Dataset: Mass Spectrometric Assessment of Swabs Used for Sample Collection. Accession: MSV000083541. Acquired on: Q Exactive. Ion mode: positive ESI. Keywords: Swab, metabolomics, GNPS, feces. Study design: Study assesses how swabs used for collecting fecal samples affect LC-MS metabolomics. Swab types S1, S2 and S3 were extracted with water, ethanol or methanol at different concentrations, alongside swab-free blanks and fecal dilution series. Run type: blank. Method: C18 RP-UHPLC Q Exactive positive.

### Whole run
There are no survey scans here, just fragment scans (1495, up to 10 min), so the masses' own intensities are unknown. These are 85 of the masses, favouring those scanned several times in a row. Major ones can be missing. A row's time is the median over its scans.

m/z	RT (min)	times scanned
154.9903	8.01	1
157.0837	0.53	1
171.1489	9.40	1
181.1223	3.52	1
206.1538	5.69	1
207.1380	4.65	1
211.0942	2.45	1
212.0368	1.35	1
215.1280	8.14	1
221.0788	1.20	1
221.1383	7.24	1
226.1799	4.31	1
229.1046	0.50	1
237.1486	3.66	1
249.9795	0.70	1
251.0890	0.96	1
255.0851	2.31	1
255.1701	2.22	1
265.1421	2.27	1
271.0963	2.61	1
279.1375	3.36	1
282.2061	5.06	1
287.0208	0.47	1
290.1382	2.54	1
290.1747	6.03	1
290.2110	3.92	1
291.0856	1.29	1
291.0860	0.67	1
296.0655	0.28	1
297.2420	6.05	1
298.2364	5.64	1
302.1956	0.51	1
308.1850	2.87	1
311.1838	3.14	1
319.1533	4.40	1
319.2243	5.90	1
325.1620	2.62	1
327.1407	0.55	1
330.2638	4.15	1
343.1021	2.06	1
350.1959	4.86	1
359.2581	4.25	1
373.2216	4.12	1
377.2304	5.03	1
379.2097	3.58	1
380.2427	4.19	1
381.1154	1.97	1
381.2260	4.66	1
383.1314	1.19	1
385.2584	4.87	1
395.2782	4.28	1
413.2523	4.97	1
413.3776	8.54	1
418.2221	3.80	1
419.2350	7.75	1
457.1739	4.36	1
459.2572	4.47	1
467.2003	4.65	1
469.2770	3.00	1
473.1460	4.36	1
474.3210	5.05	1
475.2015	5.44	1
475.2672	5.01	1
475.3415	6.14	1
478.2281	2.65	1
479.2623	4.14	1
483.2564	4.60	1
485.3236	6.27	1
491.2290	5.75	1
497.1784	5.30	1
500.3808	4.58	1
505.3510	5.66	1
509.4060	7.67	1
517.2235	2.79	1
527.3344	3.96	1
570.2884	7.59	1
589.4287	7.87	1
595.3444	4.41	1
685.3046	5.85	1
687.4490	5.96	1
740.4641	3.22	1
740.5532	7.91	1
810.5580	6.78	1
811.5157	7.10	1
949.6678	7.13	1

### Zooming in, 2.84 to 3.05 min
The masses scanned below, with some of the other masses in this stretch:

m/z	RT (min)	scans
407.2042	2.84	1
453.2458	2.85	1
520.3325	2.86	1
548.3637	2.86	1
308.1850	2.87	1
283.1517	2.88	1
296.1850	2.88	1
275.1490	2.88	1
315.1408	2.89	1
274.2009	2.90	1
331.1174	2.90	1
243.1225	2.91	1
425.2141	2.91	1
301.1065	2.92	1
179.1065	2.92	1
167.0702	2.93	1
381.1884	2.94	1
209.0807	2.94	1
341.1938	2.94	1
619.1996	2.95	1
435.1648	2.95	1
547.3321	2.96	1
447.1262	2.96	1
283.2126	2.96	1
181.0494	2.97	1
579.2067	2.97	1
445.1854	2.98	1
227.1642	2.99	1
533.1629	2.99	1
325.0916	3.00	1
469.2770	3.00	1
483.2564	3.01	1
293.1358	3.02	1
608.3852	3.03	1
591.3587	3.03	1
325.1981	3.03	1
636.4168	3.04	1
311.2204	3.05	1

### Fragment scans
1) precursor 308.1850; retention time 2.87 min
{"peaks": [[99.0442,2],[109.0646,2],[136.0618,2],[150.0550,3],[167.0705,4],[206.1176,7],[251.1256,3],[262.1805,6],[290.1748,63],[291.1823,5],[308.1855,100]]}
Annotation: Ion C17H26NO4+, likely [M+H]+ of C17H25NO4; structure open.
Fragment ions: 308.1855: C17H26NO4+ (precursor); 290.1748: C17H24NO3+; 262.1805: C16H24NO2+; 206.1176: C12H16NO2+; 167.0705: C9H11O3+; 150.0550: C8H8NO2+

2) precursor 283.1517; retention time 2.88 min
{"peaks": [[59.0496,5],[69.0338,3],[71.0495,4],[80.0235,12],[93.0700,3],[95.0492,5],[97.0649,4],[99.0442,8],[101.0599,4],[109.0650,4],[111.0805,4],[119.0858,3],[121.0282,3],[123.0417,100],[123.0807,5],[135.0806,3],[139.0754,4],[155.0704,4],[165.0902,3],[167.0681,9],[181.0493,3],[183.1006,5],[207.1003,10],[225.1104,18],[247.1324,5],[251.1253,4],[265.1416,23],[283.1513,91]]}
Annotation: Formula candidates: C13H24NaO5+ 0.17. Losses from the precursor: H2O to 265.1416. Fragments with one fitting formula: 99.0442 C5H7O2+.

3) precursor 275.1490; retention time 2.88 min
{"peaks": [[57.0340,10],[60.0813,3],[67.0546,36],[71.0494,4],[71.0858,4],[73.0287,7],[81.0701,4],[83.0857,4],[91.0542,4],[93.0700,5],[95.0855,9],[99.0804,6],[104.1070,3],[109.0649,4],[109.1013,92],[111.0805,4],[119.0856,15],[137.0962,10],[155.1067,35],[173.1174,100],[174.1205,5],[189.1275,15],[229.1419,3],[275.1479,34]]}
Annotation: Tentative composition C13H23O6+.
Fragment ions: 275.1479: C13H23O6+ (precursor); 173.1174: C9H17O3+; 155.1067: C9H15O2+; 137.0962: C9H13O+; 119.0856: C9H11+; 111.0805: C7H11O+; 109.1013: C8H13+; 99.0804: C6H11O+; 95.0855: C7H11+; 93.0700: C7H9+; 83.0857: C6H11+; 81.0701: C6H9+; 73.0287: C3H5O2+; 67.0546: C5H7+; 57.0340: C3H5O+

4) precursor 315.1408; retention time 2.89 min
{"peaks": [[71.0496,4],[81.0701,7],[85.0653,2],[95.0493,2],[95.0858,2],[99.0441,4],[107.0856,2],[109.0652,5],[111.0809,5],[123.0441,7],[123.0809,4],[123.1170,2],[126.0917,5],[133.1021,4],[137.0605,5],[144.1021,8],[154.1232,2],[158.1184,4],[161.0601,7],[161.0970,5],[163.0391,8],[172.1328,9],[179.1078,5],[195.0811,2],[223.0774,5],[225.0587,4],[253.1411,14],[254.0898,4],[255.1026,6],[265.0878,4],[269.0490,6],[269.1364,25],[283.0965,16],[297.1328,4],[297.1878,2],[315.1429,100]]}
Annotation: Losses from the precursor: CH2O2 to 269.1364. Fragments with one fitting formula: 137.0605 C8H9O2+, 123.1170 C9H15+, 123.0441 C7H7O2+, 111.0809 C7H11O+, 109.0652 C7H9O+, 107.0856 C8H11+, 99.0441 C5H7O2+, 95.0858 C7H11+, 95.0493 C6H7O+, 85.0653 C5H9O+, 81.0701 C6H9+, 71.0496 C4H7O+.

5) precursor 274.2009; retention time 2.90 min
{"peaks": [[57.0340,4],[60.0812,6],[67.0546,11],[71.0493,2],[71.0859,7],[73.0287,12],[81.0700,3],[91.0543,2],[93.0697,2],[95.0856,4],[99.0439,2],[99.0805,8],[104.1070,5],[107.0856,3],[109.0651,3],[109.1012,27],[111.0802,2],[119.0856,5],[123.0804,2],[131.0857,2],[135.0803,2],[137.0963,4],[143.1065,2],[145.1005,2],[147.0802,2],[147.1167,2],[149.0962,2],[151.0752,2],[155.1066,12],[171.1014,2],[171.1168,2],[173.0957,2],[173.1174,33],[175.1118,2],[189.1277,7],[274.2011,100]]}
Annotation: The ion is C14H28NO4+. A better scan would help confirm this.
Fragment ions: 274.2011: C14H28NO4+ (precursor); 189.1277: C13H17O+; 175.1118: C12H15O+; 173.1174: C9H17O3+; 171.1168: C13H15+; 171.1014: C9H15O3+; 155.1066: C9H15O2+; 149.0962: C10H13O+; 147.1167: C11H15+; 147.0802: C10H11O+; 145.1005: C11H13+; 143.1065: C8H15O2+; 137.0963: C9H13O+; 135.0803: C9H11O+; 131.0857: C10H11+; 119.0856: C9H11+; 111.0802: C7H11O+; 109.1012: C8H13+; 109.0651: C7H9O+; 107.0856: C8H11+; 104.1070: C5H14NO+; 99.0805: C6H11O+; 99.0439: C5H7O2+; 95.0856: C7H11+; 93.0697: C7H9+; 91.0543: C7H7+; 81.0700: C6H9+; 73.0287: C3H5O2+; 71.0859: C5H11+; 71.0493: C4H7O+; 67.0546: C5H7+; 60.0812: C3H10N+; 57.0340: C3H5O+

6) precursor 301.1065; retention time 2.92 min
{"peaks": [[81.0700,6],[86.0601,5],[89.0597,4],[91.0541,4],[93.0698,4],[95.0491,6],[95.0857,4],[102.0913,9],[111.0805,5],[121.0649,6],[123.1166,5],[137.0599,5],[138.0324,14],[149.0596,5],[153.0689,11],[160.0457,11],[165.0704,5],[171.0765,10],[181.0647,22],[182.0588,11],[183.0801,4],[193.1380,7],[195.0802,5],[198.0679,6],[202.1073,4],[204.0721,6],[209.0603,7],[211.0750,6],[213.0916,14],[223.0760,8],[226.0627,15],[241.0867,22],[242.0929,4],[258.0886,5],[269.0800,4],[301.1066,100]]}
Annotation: The ion is C17H17O5+.
Fragment ions: 301.1066: C17H17O5+ (precursor); 269.0800: C16H13O4+; 258.0886: C15H14O4+•; 241.0867: C15H13O3+; 226.0627: C14H10O3+•; 223.0760: C15H11O2+; 213.0916: C14H13O2+; 211.0750: C14H11O2+; 209.0603: C14H9O2+; 198.0679: C13H10O2+•; 195.0802: C14H11O+; 183.0801: C13H11O+; 181.0647: C13H9O+; 165.0704: C13H9+; 149.0596: C9H9O2+; 137.0599: C8H9O2+; 121.0649: C8H9O+; 111.0805: C7H11O+; 95.0857: C7H11+; 95.0491: C6H7O+; 93.0698: C7H9+; 91.0541: C7H7+; 81.0700: C6H9+

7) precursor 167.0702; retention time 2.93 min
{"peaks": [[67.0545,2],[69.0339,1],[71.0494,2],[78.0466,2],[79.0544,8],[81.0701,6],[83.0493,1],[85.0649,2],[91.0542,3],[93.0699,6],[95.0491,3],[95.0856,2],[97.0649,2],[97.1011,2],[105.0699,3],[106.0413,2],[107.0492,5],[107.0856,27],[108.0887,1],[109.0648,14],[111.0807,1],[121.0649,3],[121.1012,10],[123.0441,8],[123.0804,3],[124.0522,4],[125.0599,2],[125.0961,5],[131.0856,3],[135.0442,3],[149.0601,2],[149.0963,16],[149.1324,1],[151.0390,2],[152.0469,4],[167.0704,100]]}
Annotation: Ion C9H11O3+, likely [M+H]+ of C9H10O3; structure open.
Fragment ions: 167.0704: C9H11O3+ (precursor); 152.0469: C8H8O3+•; 151.0390: C8H7O3+; 149.0601: C9H9O2+; 135.0442: C8H7O2+; 125.0599: C7H9O2+; 124.0522: C7H8O2+•; 123.0441: C7H7O2+; 121.0649: C8H9O+; 111.0807: C7H11O+; 109.0648: C7H9O+; 107.0492: C7H7O+; 105.0699: C8H9+; 97.0649: C6H9O+; 95.0856: C7H11+; 95.0491: C6H7O+; 93.0699: C7H9+; 91.0542: C7H7+; 85.0649: C5H9O+; 83.0493: C5H7O+; 81.0701: C6H9+; 79.0544: C6H7+; 71.0494: C4H7O+; 69.0339: C4H5O+; 67.0545: C5H7+

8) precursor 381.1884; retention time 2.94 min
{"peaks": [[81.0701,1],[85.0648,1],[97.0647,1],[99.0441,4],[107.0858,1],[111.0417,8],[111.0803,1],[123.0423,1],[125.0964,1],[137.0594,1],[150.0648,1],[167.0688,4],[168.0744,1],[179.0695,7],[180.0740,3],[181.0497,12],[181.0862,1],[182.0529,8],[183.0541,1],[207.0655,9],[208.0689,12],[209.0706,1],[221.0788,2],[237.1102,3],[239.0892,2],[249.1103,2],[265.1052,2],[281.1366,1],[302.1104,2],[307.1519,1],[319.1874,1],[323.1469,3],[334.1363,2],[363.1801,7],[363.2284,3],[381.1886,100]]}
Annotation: Ion C18H30NaO7+, likely [M+Na]+ of C18H30O7; structure open. A better scan would help confirm this.
Fragment ions: 381.1886: C18H30NaO7+ (precursor); 323.1469: C15H24NaO6+; 319.1874: C17H28NaO4+; 307.1519: C15H24NaO5+; 281.1366: C13H22NaO5+; 265.1052: C12H18NaO5+; 249.1103: C12H18NaO4+; 239.0892: C10H16NaO5+; 237.1102: C11H18NaO4+; 221.0788: C10H14NaO4+; 207.0655: C11H11O4+; 181.0862: C10H13O3+; 181.0497: C9H9O4+; 179.0695: C10H11O3+; 167.0688: C7H12NaO3+; 137.0594: C8H9O2+; 123.0423: C5H8NaO2+; 111.0803: C7H11O+; 111.0417: C4H8NaO2+; 107.0858: C8H11+; 99.0441: C5H7O2+; 97.0647: C6H9O+; 85.0648: C5H9O+; 81.0701: C6H9+

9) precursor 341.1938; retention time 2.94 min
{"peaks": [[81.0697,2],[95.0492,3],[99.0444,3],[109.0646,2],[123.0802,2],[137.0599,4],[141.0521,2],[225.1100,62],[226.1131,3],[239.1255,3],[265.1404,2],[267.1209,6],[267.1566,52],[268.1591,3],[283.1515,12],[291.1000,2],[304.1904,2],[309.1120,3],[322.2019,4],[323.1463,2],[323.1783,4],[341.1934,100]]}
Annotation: Ion C16H30NaO6+, likely [M+Na]+ of C16H30O6; structure open.
Fragment ions: 341.1934: C16H30NaO6+ (precursor); 283.1515: C13H24NaO5+; 267.1566: C13H24NaO4+; 267.1209: C12H20NaO5+; 239.1255: C11H20NaO4+; 225.1100: C10H18NaO4+; 137.0599: C8H9O2+; 99.0444: C5H7O2+; 95.0492: C6H7O+

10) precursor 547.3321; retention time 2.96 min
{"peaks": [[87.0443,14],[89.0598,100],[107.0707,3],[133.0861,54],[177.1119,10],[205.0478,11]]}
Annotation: Likely dodecaethylene glycol, OCCOCCOCCOCCOCCOCCOCCOCCOCCOCCOCCOCCO or a close isomer (C24H50O13, [M+H]+). Likely class: Organooxygen compounds.
Candidates for C24H50O13 [M+H]+, with the chance of each: dodecaethylene glycol, OCCOCCOCCOCCOCCOCCOCCOCCOCCOCCOCCOCCO 41%; not listed 59%
Fragment ions: 177.1119: C8H17O4+; 133.0861: C6H13O3+; 89.0598: C4H9O2+; 87.0443: C4H7O2+

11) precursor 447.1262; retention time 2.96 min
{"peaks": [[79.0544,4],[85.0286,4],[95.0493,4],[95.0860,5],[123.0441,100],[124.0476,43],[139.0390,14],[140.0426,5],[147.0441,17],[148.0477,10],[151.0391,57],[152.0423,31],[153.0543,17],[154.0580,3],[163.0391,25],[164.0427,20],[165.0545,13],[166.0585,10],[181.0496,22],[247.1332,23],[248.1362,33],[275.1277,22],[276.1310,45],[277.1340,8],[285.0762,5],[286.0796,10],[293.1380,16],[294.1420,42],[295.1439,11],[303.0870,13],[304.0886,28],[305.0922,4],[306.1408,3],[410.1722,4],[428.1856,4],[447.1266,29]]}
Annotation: Tentative composition C20H24NaO10+. A better scan would help confirm this.
Fragment ions: 447.1266: C20H24NaO10+ (precursor); 303.0870: C16H15O6+; 293.1380: C16H21O5+; 285.0762: C16H13O5+; 275.1277: C16H19O4+; 247.1332: C15H19O3+; 181.0496: C9H9O4+; 165.0545: C9H9O3+; 163.0391: C9H7O3+; 153.0543: C8H9O3+; 151.0391: C8H7O3+; 147.0441: C9H7O2+; 139.0390: C7H7O3+; 123.0441: C7H7O2+; 95.0860: C7H11+; 85.0286: C4H5O2+

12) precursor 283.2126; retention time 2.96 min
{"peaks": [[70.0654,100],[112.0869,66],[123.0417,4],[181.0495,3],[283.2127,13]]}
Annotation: Formula candidates: C14H27N4O2+ 0.65. Top candidate: [M+H]+ of C14H26N4O2. Under C14H27N4O2+: fragments: 112.0869 C5H10N3+, 70.0654 C4H8N+.

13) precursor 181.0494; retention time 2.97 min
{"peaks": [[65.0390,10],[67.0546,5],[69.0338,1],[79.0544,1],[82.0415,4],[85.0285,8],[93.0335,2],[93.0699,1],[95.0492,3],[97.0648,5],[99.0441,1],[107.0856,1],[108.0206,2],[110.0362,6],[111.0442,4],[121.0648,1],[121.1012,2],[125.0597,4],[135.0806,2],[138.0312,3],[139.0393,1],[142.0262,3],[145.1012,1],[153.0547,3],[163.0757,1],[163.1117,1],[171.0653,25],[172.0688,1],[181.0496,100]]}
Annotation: The ion is C9H9O4+. May be an in-source fragment.
Fragment ions: 181.0496: C9H9O4+ (precursor); 153.0547: C8H9O3+; 142.0262: C6H6O4+•; 139.0393: C7H7O3+; 138.0312: C7H6O3+•; 125.0597: C7H9O2+; 111.0442: C6H7O2+; 110.0362: C6H6O2+•; 97.0648: C6H9O+; 95.0492: C6H7O+; 93.0699: C7H9+; 93.0335: C6H5O+; 85.0285: C4H5O2+; 79.0544: C6H7+; 69.0338: C4H5O+; 67.0546: C5H7+; 65.0390: C5H5+

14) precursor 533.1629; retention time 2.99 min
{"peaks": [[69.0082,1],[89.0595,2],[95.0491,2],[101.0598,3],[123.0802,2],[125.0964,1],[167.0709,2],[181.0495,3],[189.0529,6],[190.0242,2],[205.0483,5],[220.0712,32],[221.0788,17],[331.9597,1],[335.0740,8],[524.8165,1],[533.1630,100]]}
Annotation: Ion C24H30NaO12+, likely [M+Na]+ of C24H30O12; structure open.
Fragment ions: 533.1630: C24H30NaO12+ (precursor); 335.0740: C14H16NaO8+; 221.0788: C10H14NaO4+; 220.0712: C10H13NaO4+•; 189.0529: C9H10NaO3+; 181.0495: C9H9O4+; 167.0709: C9H11O3+; 101.0598: C5H9O2+; 95.0491: C6H7O+; 89.0595: C4H9O2+

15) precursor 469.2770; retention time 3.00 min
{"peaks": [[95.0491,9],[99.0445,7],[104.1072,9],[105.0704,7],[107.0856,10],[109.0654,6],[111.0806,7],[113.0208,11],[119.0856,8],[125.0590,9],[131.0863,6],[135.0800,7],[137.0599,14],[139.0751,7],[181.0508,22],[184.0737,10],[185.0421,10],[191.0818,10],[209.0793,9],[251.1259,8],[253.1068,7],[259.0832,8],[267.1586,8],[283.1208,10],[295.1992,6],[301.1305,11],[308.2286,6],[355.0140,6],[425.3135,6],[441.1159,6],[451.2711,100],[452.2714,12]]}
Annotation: Fragments with one fitting formula: 119.0856 C9H11+, 111.0806 C7H11O+, 109.0654 C7H9O+, 107.0856 C8H11+, 105.0704 C8H9+, 104.1072 C5H14NO+, 99.0445 C5H7O2+, 95.0491 C6H7O+.

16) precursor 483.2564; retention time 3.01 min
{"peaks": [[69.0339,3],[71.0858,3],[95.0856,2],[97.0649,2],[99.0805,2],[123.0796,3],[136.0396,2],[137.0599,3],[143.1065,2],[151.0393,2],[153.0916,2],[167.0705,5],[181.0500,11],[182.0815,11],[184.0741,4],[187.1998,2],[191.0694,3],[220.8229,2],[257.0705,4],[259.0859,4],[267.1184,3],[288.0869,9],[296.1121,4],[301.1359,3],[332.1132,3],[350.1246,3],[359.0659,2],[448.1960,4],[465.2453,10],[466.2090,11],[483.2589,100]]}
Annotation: Losses from the precursor: H2O to 465.2453. Fragments with one fitting formula: 153.0916 C9H13O2+, 143.1065 C8H15O2+, 99.0805 C6H11O+, 97.0649 C6H9O+, 95.0856 C7H11+, 71.0858 C5H11+, 69.0339 C4H5O+.

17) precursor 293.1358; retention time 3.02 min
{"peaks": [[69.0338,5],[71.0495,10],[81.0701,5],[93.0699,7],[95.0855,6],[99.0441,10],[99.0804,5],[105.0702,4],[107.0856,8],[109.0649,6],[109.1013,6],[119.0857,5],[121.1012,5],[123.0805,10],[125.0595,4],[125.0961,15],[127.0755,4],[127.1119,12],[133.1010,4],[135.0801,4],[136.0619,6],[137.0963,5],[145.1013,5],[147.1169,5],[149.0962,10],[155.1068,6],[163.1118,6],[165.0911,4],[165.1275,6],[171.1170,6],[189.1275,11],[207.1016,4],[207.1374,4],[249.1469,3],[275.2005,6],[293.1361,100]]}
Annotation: The ion is C14H22NaO5+. Another ion of the same compound would help confirm this.
Fragment ions: 293.1361: C14H22NaO5+ (precursor); 249.1469: C13H22NaO3+; 207.1374: C13H19O2+; 207.1016: C12H15O3+; 189.1275: C13H17O+; 171.1170: C13H15+; 165.1275: C11H17O+; 165.0911: C10H13O2+; 163.1118: C11H15O+; 155.1068: C9H15O2+; 149.0962: C10H13O+; 147.1169: C11H15+; 145.1013: C11H13+; 137.0963: C9H13O+; 135.0801: C9H11O+; 133.1010: C10H13+; 127.1119: C8H15O+; 127.0755: C7H11O2+; 125.0595: C7H9O2+; 121.1012: C9H13+; 119.0857: C9H11+; 109.1013: C8H13+; 109.0649: C7H9O+; 107.0856: C8H11+; 105.0702: C8H9+; 99.0804: C6H11O+; 99.0441: C5H7O2+; 95.0855: C7H11+; 93.0699: C7H9+; 81.0701: C6H9+; 71.0495: C4H7O+; 69.0338: C4H5O+

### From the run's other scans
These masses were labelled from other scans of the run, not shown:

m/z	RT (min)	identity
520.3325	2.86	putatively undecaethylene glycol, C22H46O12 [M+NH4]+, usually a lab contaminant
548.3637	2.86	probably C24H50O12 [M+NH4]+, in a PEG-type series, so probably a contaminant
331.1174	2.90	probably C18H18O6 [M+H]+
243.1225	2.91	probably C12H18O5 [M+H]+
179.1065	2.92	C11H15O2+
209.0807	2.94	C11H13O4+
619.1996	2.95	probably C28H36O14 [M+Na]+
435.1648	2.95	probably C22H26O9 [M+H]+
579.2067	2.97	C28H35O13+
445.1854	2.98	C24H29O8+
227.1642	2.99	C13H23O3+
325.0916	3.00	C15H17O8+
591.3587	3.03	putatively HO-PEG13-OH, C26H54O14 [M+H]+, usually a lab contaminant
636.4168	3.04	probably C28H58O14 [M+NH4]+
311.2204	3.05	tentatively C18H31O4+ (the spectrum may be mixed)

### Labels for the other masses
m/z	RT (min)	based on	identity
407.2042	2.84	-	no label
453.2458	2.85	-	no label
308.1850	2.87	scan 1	probably C17H25NO4 [M+H]+
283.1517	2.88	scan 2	no label
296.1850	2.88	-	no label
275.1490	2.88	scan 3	tentatively C13H23O6+
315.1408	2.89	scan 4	no label
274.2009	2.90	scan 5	probably C14H28NO4+
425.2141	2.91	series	probably an ethoxylated polymer, one of a series 44.026 Da apart in neutral mass
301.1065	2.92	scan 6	C17H17O5+
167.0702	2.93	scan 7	probably C9H10O3 [M+H]+
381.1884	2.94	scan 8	probably C18H30O7 [M+Na]+, in a PEG-type series, so probably a contaminant
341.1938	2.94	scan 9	probably C16H30O6 [M+Na]+
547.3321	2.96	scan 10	likely dodecaethylene glycol or an isomer, C24H50O13 [M+H]+, usually a lab contaminant
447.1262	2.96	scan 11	tentatively C20H24NaO10+
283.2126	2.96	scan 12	no label
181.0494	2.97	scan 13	C9H9O4+
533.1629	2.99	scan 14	probably C24H30O12 [M+Na]+
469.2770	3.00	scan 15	no label
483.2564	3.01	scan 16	no label
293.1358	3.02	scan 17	probably C14H22NaO5+, in a PEG-type series, so probably a contaminant
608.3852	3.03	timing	probably [M+NH4]+ of the molecule that gives 591.3587 (putatively HO-PEG13-OH), usually a lab contaminant
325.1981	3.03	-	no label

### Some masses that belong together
- At 3.03 min, 2 masses probably come from one molecule, putatively HO-PEG13-OH (C26H54O14), usually a lab contaminant: 591.3587 [M+H]+ and 608.3852 [M+NH4]+.